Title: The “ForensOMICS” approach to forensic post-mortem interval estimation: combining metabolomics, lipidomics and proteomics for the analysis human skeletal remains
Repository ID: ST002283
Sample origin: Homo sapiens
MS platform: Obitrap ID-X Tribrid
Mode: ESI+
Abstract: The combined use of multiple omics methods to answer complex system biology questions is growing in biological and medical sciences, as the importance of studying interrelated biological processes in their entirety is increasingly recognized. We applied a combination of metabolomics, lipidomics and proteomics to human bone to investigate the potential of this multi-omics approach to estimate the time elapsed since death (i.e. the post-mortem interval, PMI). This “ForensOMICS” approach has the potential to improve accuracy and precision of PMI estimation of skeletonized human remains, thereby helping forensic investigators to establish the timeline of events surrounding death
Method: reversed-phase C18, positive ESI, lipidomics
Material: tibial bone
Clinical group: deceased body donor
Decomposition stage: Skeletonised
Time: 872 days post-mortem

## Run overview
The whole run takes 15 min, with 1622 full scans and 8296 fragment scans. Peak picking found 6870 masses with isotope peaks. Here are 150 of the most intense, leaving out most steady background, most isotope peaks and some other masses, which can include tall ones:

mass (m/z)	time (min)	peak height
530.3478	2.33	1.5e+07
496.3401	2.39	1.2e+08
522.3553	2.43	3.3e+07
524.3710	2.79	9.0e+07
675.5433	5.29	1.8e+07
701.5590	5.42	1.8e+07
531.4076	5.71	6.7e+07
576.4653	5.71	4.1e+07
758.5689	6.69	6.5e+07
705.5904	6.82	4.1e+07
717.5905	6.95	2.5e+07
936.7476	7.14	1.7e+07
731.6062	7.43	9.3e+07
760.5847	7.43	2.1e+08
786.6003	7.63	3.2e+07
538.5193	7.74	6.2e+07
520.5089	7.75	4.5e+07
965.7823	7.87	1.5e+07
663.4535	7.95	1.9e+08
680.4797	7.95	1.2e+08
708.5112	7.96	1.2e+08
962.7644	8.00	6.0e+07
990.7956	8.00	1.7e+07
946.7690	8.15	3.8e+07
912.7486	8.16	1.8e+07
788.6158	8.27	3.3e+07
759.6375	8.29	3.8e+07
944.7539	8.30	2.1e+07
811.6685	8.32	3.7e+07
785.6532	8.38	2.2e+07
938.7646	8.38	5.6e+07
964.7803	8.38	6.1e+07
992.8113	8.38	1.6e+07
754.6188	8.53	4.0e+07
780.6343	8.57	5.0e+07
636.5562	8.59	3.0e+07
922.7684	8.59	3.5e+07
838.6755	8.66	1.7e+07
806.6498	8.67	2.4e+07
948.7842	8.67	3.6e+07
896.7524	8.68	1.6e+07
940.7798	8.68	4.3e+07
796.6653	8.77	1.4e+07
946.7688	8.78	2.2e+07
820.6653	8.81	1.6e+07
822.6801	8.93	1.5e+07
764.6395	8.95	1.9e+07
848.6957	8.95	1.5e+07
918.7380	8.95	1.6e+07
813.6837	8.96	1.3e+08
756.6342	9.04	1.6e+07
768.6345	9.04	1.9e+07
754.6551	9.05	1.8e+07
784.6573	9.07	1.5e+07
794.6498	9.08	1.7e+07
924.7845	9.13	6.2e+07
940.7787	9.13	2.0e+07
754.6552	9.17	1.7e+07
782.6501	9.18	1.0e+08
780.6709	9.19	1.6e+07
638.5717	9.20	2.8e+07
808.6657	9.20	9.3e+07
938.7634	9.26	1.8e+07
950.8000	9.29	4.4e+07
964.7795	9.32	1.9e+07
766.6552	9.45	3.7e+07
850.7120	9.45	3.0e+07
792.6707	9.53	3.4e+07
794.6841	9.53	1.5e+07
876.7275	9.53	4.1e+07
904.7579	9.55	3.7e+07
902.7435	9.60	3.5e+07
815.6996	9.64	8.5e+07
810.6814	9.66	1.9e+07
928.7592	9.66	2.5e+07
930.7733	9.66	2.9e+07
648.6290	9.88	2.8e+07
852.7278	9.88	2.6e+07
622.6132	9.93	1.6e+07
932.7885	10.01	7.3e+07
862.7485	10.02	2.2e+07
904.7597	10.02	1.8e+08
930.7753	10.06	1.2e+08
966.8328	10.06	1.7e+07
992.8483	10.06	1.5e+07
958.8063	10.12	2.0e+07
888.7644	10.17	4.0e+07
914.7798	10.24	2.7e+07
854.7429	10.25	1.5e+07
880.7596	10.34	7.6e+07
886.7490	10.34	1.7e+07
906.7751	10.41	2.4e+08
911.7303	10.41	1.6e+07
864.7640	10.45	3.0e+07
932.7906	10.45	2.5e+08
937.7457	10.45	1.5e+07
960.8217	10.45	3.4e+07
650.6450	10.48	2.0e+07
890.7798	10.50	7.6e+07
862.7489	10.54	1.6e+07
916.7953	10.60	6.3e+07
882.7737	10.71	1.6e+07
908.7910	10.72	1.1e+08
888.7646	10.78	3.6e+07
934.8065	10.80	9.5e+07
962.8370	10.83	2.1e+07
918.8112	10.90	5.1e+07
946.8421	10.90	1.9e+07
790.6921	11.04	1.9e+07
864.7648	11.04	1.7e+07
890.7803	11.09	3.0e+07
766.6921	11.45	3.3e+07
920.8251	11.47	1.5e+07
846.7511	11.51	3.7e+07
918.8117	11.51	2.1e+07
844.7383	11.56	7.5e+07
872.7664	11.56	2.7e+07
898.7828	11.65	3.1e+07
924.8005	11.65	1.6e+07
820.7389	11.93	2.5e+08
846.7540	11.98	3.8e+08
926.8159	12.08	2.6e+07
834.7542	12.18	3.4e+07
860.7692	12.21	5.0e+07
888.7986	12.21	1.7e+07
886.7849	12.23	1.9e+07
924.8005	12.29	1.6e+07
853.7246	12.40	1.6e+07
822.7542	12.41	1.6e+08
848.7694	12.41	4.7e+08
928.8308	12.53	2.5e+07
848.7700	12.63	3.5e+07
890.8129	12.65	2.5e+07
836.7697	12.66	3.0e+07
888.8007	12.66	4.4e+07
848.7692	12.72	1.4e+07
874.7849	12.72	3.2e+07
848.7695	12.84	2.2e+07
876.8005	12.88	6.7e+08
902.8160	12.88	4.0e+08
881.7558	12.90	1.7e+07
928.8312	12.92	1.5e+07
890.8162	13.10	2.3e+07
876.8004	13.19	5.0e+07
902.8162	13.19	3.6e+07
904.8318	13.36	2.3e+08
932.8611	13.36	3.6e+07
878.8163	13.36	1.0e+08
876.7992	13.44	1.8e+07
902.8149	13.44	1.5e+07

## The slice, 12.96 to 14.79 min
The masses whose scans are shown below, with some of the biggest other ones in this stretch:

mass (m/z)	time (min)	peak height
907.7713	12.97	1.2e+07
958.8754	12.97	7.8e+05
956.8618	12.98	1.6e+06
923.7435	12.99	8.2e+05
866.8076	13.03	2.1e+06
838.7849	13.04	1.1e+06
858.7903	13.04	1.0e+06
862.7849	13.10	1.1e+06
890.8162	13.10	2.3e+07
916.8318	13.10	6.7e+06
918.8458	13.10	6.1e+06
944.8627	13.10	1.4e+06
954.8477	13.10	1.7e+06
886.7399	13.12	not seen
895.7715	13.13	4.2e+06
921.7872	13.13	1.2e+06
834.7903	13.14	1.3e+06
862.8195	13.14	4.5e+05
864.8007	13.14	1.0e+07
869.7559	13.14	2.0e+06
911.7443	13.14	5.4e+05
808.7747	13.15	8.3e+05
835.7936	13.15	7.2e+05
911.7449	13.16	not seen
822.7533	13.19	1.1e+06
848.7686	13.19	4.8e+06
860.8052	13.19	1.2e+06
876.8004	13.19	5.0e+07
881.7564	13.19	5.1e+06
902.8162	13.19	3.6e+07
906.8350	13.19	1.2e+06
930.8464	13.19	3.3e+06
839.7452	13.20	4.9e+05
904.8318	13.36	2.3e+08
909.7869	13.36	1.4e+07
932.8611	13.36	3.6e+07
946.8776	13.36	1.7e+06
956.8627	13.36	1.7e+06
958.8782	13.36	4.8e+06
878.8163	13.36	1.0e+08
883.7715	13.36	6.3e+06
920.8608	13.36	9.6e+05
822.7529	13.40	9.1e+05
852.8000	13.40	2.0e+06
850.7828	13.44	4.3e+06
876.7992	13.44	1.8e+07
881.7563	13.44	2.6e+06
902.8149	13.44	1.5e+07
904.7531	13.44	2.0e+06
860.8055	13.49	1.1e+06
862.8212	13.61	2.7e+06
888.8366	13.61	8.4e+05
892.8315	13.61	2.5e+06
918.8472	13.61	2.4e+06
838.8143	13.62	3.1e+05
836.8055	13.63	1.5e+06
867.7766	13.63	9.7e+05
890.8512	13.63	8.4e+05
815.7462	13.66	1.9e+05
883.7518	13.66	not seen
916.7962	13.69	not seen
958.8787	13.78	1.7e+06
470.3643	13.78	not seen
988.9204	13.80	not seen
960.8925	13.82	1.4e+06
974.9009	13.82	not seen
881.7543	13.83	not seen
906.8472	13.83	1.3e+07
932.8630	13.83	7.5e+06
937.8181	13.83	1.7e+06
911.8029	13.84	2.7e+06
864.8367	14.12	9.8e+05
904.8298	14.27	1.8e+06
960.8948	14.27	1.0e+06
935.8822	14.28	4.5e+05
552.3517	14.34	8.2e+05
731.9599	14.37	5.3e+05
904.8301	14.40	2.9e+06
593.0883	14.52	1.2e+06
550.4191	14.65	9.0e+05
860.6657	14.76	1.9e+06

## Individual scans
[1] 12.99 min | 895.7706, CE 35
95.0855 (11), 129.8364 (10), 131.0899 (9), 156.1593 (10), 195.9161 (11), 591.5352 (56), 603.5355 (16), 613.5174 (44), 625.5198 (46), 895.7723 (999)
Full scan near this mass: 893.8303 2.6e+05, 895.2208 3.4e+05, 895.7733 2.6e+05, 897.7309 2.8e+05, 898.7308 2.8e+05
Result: The ion is C56H104NaO6+. This ion alone may not settle the call. The spectrum may be mixed.

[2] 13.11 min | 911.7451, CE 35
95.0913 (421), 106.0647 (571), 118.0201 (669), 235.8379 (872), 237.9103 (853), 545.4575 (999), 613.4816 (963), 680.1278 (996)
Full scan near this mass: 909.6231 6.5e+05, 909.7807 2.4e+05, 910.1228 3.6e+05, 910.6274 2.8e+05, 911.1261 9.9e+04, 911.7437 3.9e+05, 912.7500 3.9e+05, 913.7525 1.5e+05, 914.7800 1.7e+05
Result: Elutes with scan 1, and the two masses fit one molecule, C56H104O6, as [M+Na]+ there and [M+K]+ here. So this ion is probably C56H104KO6+.

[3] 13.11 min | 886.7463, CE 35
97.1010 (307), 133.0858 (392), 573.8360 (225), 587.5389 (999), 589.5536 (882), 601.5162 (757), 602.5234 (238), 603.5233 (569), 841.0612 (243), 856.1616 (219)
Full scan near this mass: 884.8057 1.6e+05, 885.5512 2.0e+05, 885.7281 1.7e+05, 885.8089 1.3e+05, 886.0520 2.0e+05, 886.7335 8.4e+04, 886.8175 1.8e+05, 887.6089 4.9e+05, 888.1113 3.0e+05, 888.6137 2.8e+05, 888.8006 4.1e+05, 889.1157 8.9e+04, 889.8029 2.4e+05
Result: Low-mass fragments fit 97.1010 C7H13+. No confident formula. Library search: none.

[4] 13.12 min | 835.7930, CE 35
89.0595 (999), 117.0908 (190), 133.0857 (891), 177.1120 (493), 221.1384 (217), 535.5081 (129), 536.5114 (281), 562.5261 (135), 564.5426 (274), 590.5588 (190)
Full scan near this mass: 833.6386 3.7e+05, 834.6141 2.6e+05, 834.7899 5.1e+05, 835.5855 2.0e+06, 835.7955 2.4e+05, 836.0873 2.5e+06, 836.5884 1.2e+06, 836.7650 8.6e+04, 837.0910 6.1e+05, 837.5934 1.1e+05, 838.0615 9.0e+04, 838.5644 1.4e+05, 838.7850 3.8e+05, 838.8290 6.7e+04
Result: Ion formula probably C53H104NO5+. The spectrum may be mixed.

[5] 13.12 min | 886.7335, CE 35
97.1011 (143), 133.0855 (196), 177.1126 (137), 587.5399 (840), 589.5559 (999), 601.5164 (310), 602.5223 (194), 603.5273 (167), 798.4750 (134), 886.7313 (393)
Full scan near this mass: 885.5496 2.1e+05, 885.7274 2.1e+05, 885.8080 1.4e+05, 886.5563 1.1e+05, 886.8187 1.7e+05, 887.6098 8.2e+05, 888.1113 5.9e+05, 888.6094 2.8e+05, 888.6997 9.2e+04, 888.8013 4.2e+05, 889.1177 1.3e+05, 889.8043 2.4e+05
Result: Low-mass fragments fit 97.1011 C7H13+. No confident formula. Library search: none.

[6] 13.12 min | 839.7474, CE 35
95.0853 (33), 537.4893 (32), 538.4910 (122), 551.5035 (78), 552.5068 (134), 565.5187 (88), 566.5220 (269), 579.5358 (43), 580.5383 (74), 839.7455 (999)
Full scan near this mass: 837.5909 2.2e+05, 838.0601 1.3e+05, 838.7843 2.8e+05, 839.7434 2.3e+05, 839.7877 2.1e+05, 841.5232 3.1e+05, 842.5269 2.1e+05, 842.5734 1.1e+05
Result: Ion formula probably C53H100NaO5+. This ion alone may not settle the call.

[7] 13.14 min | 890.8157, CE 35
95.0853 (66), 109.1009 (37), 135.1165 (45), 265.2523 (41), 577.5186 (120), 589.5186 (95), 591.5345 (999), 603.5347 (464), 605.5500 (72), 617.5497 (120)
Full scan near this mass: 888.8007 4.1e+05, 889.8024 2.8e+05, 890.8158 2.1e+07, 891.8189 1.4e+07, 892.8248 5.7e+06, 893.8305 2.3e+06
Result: Comes out with scan 1, and the two masses fit one molecule, C56H104O6, as [M+Na]+ there and [M+NH4]+ here. Fragment formulas: 617.5497 C40H73O4+, 605.5500 C39H73O4+, 603.5347 C39H71O4+, 591.5345 C38H71O4+, 589.5186 C38H69O4+, 577.5186 C37H69O4+. triacylglycerol; TG 53:2; C56H104O6; [M+NH4]+. Only the total of carbons and double bonds is known.

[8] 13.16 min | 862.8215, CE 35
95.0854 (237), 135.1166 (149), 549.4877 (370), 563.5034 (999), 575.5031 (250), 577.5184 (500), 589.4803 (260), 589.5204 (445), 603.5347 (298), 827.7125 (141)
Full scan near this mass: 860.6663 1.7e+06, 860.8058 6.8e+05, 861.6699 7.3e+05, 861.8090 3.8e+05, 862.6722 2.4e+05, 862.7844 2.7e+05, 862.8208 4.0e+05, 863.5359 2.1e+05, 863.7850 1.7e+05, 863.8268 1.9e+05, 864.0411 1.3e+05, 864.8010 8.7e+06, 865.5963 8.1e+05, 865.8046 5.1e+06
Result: Peaks explained: 577.5184 C37H69O4+, 563.5034 C36H67O4+. Ion formula probably C55H108NO5+. The spectrum may be mixed.

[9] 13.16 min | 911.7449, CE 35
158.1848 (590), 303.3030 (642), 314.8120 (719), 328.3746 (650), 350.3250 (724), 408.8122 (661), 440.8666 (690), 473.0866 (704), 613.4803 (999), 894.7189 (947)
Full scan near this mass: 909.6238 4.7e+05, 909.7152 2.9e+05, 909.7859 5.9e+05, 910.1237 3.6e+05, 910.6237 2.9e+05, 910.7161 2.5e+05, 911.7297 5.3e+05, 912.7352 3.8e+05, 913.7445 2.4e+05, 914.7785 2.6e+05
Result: The ion is C56H104KO6+. This ion alone may not settle the call. Much of the strong signal is not assigned to this ion.

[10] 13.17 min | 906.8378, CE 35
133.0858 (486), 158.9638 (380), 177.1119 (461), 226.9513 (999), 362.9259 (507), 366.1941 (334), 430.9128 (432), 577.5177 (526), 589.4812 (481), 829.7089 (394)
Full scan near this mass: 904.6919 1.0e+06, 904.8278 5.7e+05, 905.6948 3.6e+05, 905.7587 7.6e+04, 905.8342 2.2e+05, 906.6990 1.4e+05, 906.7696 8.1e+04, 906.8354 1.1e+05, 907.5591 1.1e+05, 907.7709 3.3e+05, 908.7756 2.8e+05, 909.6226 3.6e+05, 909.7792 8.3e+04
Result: Ion formula probably C57H110NO6+. The selected precursor is its M+2 isotope peak. The spectrum may be mixed.

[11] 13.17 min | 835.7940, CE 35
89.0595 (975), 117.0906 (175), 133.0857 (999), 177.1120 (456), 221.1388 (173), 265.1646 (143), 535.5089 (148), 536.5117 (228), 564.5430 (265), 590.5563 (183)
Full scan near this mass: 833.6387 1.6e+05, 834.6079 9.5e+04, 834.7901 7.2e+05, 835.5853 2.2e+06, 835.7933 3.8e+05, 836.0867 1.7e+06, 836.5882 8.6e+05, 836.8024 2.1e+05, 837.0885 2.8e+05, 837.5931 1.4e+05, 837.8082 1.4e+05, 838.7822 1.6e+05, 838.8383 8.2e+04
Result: Ion formula probably C53H104NO5+. The spectrum may be mixed.

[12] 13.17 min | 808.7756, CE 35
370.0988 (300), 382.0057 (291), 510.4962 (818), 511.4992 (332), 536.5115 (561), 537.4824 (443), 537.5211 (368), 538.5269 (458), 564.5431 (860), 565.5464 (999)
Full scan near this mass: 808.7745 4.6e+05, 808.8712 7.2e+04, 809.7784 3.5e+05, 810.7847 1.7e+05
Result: The ion is C51H102NO5+.

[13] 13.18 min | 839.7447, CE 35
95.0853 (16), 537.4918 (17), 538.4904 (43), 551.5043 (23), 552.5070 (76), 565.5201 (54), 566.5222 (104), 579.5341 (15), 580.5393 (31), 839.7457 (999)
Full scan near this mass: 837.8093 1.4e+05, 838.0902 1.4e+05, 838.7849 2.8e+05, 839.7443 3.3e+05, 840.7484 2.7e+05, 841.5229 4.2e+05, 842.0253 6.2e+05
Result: The ion is C53H100NaO5+. This ion alone may not settle the call.

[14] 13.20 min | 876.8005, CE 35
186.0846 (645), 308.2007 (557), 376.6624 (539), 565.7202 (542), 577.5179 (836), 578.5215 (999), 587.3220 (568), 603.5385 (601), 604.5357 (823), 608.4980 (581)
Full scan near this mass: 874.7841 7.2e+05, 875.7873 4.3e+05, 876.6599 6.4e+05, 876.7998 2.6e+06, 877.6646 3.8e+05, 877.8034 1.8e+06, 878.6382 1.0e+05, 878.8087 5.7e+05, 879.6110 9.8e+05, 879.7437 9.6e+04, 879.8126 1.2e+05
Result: Assigned product ions: 577.5179 C37H69O4+, 308.2007 C21H26NO+. The ion is C55H106NO6+. Much of the strong signal is not assigned to this ion.

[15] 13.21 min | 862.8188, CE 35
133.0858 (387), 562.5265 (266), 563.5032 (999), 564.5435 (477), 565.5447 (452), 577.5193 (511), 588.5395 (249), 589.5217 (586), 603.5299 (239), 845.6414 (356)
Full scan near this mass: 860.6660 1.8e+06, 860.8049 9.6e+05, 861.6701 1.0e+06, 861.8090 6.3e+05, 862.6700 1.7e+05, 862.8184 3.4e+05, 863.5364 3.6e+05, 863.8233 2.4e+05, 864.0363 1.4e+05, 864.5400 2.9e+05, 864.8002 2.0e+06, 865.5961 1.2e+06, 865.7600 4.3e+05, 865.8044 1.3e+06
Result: Ion formula probably C55H108NO5+. This scan alone may not settle the call.

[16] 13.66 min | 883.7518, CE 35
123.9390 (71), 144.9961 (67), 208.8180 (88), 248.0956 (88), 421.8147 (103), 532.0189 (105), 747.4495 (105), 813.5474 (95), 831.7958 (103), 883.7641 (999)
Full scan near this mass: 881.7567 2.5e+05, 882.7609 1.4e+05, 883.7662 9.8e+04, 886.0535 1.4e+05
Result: The ion is C55H104KO5+. This ion alone may not settle the call.

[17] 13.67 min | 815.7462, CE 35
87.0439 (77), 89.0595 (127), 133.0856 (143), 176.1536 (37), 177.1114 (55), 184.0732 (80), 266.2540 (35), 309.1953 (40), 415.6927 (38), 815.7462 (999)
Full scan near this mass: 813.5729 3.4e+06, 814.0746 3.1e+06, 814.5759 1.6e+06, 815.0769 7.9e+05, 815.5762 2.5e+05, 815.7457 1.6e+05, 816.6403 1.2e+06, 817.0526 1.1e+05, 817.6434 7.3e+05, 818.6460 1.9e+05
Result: Low-mass fragments fit 89.0595 C4H9O2+, 87.0439 C4H7O2+. Commonly read as 89.0595 (polyethylene glycol unit), though other structures fit. No confident formula. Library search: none. The spectrum may be mixed.

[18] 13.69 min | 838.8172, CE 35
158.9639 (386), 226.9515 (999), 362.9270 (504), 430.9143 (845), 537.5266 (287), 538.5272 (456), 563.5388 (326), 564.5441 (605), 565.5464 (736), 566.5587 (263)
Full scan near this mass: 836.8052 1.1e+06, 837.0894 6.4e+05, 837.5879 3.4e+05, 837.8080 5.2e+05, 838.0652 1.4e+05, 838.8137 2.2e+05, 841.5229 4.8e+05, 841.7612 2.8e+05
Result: Ion formula probably C53H108NO5+. This scan alone may not settle the call.

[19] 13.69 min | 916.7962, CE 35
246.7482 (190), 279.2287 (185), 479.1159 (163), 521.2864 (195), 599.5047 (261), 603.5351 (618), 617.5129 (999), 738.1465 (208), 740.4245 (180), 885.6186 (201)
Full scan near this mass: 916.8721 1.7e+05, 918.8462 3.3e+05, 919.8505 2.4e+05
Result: Assigned product ions: 617.5129 C39H69O5+, 603.5351 C39H71O4+. Ion formula probably C57H106NO7+. Confidence 0.79.
Structure candidates for C57H102O7 [M+NH4]+, most likely first: 0.10 CCCCCCCCCCCCCCCCCCCCCC(=O)OC1C(CO)OC(OC2CCC3(C)C(=CCC4C3CCC3(C)C(C(C)CCC(CC)C(C)C)CCC43)C2)C(O)C1O | 0.06 CCCCCCCCCCCCCCCCCCCCCCC(=O)OCC1OC(OC2CCC3(C)C(=CCC4C3CCC3(C)C(C(C)CCC(C)C(C)C)CCC43)C2)C(O)C(O)C1O | 0.04 CCCCCCCCCCCCCCCCCCCCCCCC(=O)OCC1OC(OC2CCC3(C)C(=CCC4C3CCC3(C)C(C(C)CCCC(C)C)CCC43)C2)C(O)C(O)C1O | 0.80 other

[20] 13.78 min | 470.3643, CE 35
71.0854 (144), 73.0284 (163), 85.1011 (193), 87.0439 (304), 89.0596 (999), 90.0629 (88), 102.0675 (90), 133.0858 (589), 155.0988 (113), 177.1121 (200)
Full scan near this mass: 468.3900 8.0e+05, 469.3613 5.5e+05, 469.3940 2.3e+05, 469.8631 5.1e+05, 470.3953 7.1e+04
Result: Low-mass fragments fit 89.0596 C4H9O2+, 87.0439 C4H7O2+, 85.1011 C6H13+, 73.0284 C3H5O2+, 71.0854 C5H11+. Commonly read as 89.0596 (polyethylene glycol unit), though other structures fit. No confident formula. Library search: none.

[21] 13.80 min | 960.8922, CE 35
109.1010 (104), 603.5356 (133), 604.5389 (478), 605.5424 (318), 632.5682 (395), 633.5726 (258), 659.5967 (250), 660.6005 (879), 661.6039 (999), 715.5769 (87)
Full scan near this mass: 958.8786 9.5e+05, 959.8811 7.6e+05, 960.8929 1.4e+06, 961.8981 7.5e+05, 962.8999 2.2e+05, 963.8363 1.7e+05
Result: Assigned ions: 659.5967 C43H79O4+, 603.5356 C39H71O4+, 109.1010 C8H13+. The ion is C61H118NO6+.

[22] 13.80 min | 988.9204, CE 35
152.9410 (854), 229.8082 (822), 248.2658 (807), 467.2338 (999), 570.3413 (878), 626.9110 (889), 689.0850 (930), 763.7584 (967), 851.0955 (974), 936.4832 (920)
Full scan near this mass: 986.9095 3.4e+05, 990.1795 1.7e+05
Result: Ion formula probably C63H120NO6+. The selected precursor is its M+2 isotope peak.

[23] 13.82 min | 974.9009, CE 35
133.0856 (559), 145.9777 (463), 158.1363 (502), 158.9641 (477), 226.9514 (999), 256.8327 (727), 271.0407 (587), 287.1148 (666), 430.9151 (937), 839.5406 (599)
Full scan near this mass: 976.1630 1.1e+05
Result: Ion formula probably C62H118NO6+. The selected precursor is its M+2 isotope peak.

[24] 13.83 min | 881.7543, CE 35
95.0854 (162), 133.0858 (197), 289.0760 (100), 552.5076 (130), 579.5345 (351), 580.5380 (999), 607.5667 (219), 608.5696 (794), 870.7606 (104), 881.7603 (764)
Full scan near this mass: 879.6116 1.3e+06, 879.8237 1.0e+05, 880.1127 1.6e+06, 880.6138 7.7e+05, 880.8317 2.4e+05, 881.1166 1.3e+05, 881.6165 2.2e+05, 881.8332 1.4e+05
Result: The ion is C55H102NaO6+. This scan alone may not settle the call.

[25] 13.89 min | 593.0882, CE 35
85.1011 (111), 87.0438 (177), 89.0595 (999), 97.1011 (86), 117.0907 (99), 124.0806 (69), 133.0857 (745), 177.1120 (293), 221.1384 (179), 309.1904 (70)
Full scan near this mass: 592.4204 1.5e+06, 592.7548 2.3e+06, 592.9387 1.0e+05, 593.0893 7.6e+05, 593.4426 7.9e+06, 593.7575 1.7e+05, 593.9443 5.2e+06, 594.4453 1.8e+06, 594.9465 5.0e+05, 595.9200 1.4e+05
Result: Low-mass fragments fit 117.0907 C6H13O2+, 97.1011 C7H13+, 89.0595 C4H9O2+, 87.0438 C4H7O2+, 85.1011 C6H13+. Commonly read as 89.0595 (polyethylene glycol unit), though other structures fit. Ranked ion formulas (unconfirmed): C16H27N4O16P2+ 0.13. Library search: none. The spectrum may be mixed.

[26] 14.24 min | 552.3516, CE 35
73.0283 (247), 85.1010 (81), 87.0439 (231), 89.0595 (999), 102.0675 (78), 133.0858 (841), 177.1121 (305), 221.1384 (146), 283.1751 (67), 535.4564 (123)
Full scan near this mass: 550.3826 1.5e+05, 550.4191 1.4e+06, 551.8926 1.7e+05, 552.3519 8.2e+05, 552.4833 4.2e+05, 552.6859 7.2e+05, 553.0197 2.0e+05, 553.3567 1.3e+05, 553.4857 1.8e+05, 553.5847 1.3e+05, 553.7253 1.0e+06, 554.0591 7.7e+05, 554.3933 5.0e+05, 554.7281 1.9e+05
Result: Ion formula probably C25H55KNO9+. This ion alone may not settle the call. Confidence 0.57. The spectrum may be mixed.

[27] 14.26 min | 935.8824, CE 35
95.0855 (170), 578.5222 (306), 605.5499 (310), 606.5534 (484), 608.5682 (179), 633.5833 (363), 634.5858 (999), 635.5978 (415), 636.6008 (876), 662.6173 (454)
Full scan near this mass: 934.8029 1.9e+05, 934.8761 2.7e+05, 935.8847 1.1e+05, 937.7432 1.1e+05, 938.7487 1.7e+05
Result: Ion formula probably C59H116NO6+.

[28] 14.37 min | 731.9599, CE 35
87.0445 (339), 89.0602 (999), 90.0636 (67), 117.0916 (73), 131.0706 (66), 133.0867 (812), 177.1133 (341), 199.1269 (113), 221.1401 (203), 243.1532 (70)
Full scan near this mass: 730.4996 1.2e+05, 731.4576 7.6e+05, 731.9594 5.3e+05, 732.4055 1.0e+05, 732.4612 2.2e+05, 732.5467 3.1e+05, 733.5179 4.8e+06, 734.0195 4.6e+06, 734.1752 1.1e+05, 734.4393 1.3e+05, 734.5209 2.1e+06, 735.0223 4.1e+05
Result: Low-mass fragments fit 131.0706 C6H11O3+, 89.0602 C4H9O2+, 87.0445 C4H7O2+. Commonly read as 89.0602 (polyethylene glycol unit), though other structures fit. No confident formula. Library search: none. The spectrum may be mixed.

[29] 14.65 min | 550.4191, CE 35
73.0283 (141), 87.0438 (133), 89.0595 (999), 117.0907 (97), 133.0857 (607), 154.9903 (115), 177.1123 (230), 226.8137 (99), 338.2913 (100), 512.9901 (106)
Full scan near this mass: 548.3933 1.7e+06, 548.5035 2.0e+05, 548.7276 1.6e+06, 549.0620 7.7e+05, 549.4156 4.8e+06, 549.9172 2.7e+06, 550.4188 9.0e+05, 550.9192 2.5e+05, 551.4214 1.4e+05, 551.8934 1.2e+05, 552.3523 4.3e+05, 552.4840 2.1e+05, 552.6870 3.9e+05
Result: Low-mass fragments fit 117.0907 C6H13O2+, 89.0595 C4H9O2+, 87.0438 C4H7O2+, 73.0283 C3H5O2+. Commonly read as 89.0595 (polyethylene glycol unit), though other structures fit. No confident formula. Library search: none. The spectrum may be mixed.

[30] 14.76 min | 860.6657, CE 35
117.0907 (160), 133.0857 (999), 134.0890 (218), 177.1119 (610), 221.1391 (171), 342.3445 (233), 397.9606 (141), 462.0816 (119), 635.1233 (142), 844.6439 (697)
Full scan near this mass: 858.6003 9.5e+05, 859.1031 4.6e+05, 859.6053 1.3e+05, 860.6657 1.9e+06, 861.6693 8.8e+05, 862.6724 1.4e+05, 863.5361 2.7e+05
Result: Fragment formulas: 177.1119 C8H17O4+, 117.0907 C6H13O2+. [M+NH4]+ of C44H90O14; a weak lead is CCCCCCCCCCCCCCCCCCOCCOCCOCCOCCOCCOCCOCCOCCOCCOCCOCCOCCOCCO or something close to it.

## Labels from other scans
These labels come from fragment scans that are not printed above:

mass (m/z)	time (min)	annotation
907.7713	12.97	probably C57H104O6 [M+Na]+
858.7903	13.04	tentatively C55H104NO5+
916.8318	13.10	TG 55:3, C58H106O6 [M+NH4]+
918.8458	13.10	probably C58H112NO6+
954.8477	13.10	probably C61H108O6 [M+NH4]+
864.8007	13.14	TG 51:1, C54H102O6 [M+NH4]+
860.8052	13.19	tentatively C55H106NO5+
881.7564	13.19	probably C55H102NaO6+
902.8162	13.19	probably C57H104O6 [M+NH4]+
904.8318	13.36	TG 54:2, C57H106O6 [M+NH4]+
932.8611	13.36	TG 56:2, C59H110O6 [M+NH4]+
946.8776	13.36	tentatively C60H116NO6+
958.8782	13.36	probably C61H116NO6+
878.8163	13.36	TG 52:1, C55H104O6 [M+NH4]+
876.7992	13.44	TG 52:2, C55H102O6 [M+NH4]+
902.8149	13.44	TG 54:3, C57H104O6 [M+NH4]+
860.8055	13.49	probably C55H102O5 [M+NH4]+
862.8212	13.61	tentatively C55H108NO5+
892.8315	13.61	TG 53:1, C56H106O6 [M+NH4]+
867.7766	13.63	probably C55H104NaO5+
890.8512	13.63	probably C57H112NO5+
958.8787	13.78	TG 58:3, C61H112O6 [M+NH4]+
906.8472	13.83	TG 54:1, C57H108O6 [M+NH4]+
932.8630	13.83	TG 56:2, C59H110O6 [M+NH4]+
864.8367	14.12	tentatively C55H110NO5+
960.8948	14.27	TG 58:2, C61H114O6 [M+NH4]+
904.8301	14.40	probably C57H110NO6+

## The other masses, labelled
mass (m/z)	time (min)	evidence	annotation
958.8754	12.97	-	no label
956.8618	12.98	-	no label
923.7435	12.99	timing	probably [M+K]+ of the molecule that gives 907.7713 (C57H104O6)
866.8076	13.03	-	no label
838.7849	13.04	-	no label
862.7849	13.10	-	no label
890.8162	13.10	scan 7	TG 53:2, C56H104O6 [M+NH4]+
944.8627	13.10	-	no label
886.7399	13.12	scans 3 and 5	no label
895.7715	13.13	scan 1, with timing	probably [M+Na]+ of the molecule that gives 890.8162 (TG 53:2)
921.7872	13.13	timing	probably [M+Na]+ of the molecule that gives 916.8318 (TG 55:3)
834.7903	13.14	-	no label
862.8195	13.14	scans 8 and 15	tentatively C55H108NO5+ (the spectrum may be mixed)
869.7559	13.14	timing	probably [M+Na]+ of the molecule that gives 864.8007 (TG 51:1)
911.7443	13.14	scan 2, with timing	probably [M+K]+ of the molecule that gives 890.8162 (TG 53:2)
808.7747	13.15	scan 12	probably C51H102NO5+
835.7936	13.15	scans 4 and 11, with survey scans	probably an isotope peak of 834.7903
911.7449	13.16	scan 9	probably C56H104KO6+ (the spectrum may be mixed) (not in the survey scan, so doubtful)
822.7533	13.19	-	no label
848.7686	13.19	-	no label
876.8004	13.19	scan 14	probably C55H106NO6+ (the spectrum may be mixed)
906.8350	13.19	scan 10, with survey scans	probably an isotope peak of 902.8162
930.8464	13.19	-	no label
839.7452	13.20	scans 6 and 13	tentatively C53H100NaO5+
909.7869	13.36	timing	probably [M+Na]+ of the molecule that gives 904.8318 (TG 54:2)
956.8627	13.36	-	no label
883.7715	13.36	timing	probably [M+Na]+ of the molecule that gives 878.8163 (TG 52:1)
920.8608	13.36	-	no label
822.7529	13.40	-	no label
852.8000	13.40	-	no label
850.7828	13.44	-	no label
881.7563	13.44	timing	probably [M+Na]+ of the molecule that gives 876.7992 (TG 52:2)
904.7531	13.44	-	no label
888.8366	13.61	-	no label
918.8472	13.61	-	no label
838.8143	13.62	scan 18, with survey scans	probably an isotope peak of 836.8055, and not the ion that its scan alone suggests
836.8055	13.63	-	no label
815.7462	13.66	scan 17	no label
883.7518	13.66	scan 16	probably C55H104KO5+ (not in the survey scan, so doubtful)
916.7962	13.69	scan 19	tentatively C57H106NO7+ (not in the survey scan, so doubtful)
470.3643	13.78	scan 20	no label
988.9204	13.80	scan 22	perhaps an isotope peak of C63H120NO6+ (not in the survey scan, so doubtful)
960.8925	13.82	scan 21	probably C61H118NO6+
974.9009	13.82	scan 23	perhaps an isotope peak of C62H118NO6+ (not in the survey scan, so doubtful)
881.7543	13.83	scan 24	probably C55H102NaO6+ (not in the survey scan, so doubtful)
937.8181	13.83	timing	probably [M+Na]+ of the molecule that gives 932.8630 (TG 56:2)
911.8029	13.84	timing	probably [M+Na]+ of the molecule that gives 906.8472 (TG 54:1)
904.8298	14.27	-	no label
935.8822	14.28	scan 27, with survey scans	probably an isotope peak of 934.8785
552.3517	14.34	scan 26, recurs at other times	tentatively C25H55KNO9+ (the spectrum may be mixed) (perhaps background, or a peak's tail)
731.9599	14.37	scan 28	no label
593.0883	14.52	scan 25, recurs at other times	no label (perhaps background, or a peak's tail)
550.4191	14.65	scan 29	no label
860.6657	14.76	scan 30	tentatively CCCCCCCCCCCCCCCCCCOCCOCCOCCOCCOCCOCCOCCOCCOCCOCCOCCOCCOCCO or an isomer, C44H90O14 [M+NH4]+, usually a lab contaminant

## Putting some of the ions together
- At 12.97 min, 2 masses probably come from one molecule, C57H104O6: 907.7713 [M+Na]+ and 923.7435 [M+K]+.
- At 13.10 min, 3 masses probably come from one molecule, TG 53:2 (C56H104O6): 890.8162 [M+NH4]+, 895.7715 [M+Na]+ and 911.7443 [M+K]+.
- At 13.10 min, 2 masses probably come from one molecule, TG 55:3 (C58H106O6): 916.8318 [M+NH4]+ and 921.7872 [M+Na]+.
- At 13.14 min, 2 masses probably come from one molecule, TG 51:1 (C54H102O6): 864.8007 [M+NH4]+ and 869.7559 [M+Na]+.
- At 13.36 min, 2 masses probably come from one molecule, TG 54:2 (C57H106O6): 904.8318 [M+NH4]+ and 909.7869 [M+Na]+.
- At 13.36 min, 2 masses probably come from one molecule, TG 52:1 (C55H104O6): 878.8163 [M+NH4]+ and 883.7715 [M+Na]+.
- At 13.44 min, 2 masses probably come from one molecule, TG 52:2 (C55H102O6): 876.7992 [M+NH4]+ and 881.7563 [M+Na]+.
- At 13.83 min, 2 masses probably come from one molecule, TG 54:1 (C57H108O6): 906.8472 [M+NH4]+ and 911.8029 [M+Na]+.
- At 13.83 min, 2 masses probably come from one molecule, TG 56:2 (C59H110O6): 932.8630 [M+NH4]+ and 937.8181 [M+Na]+.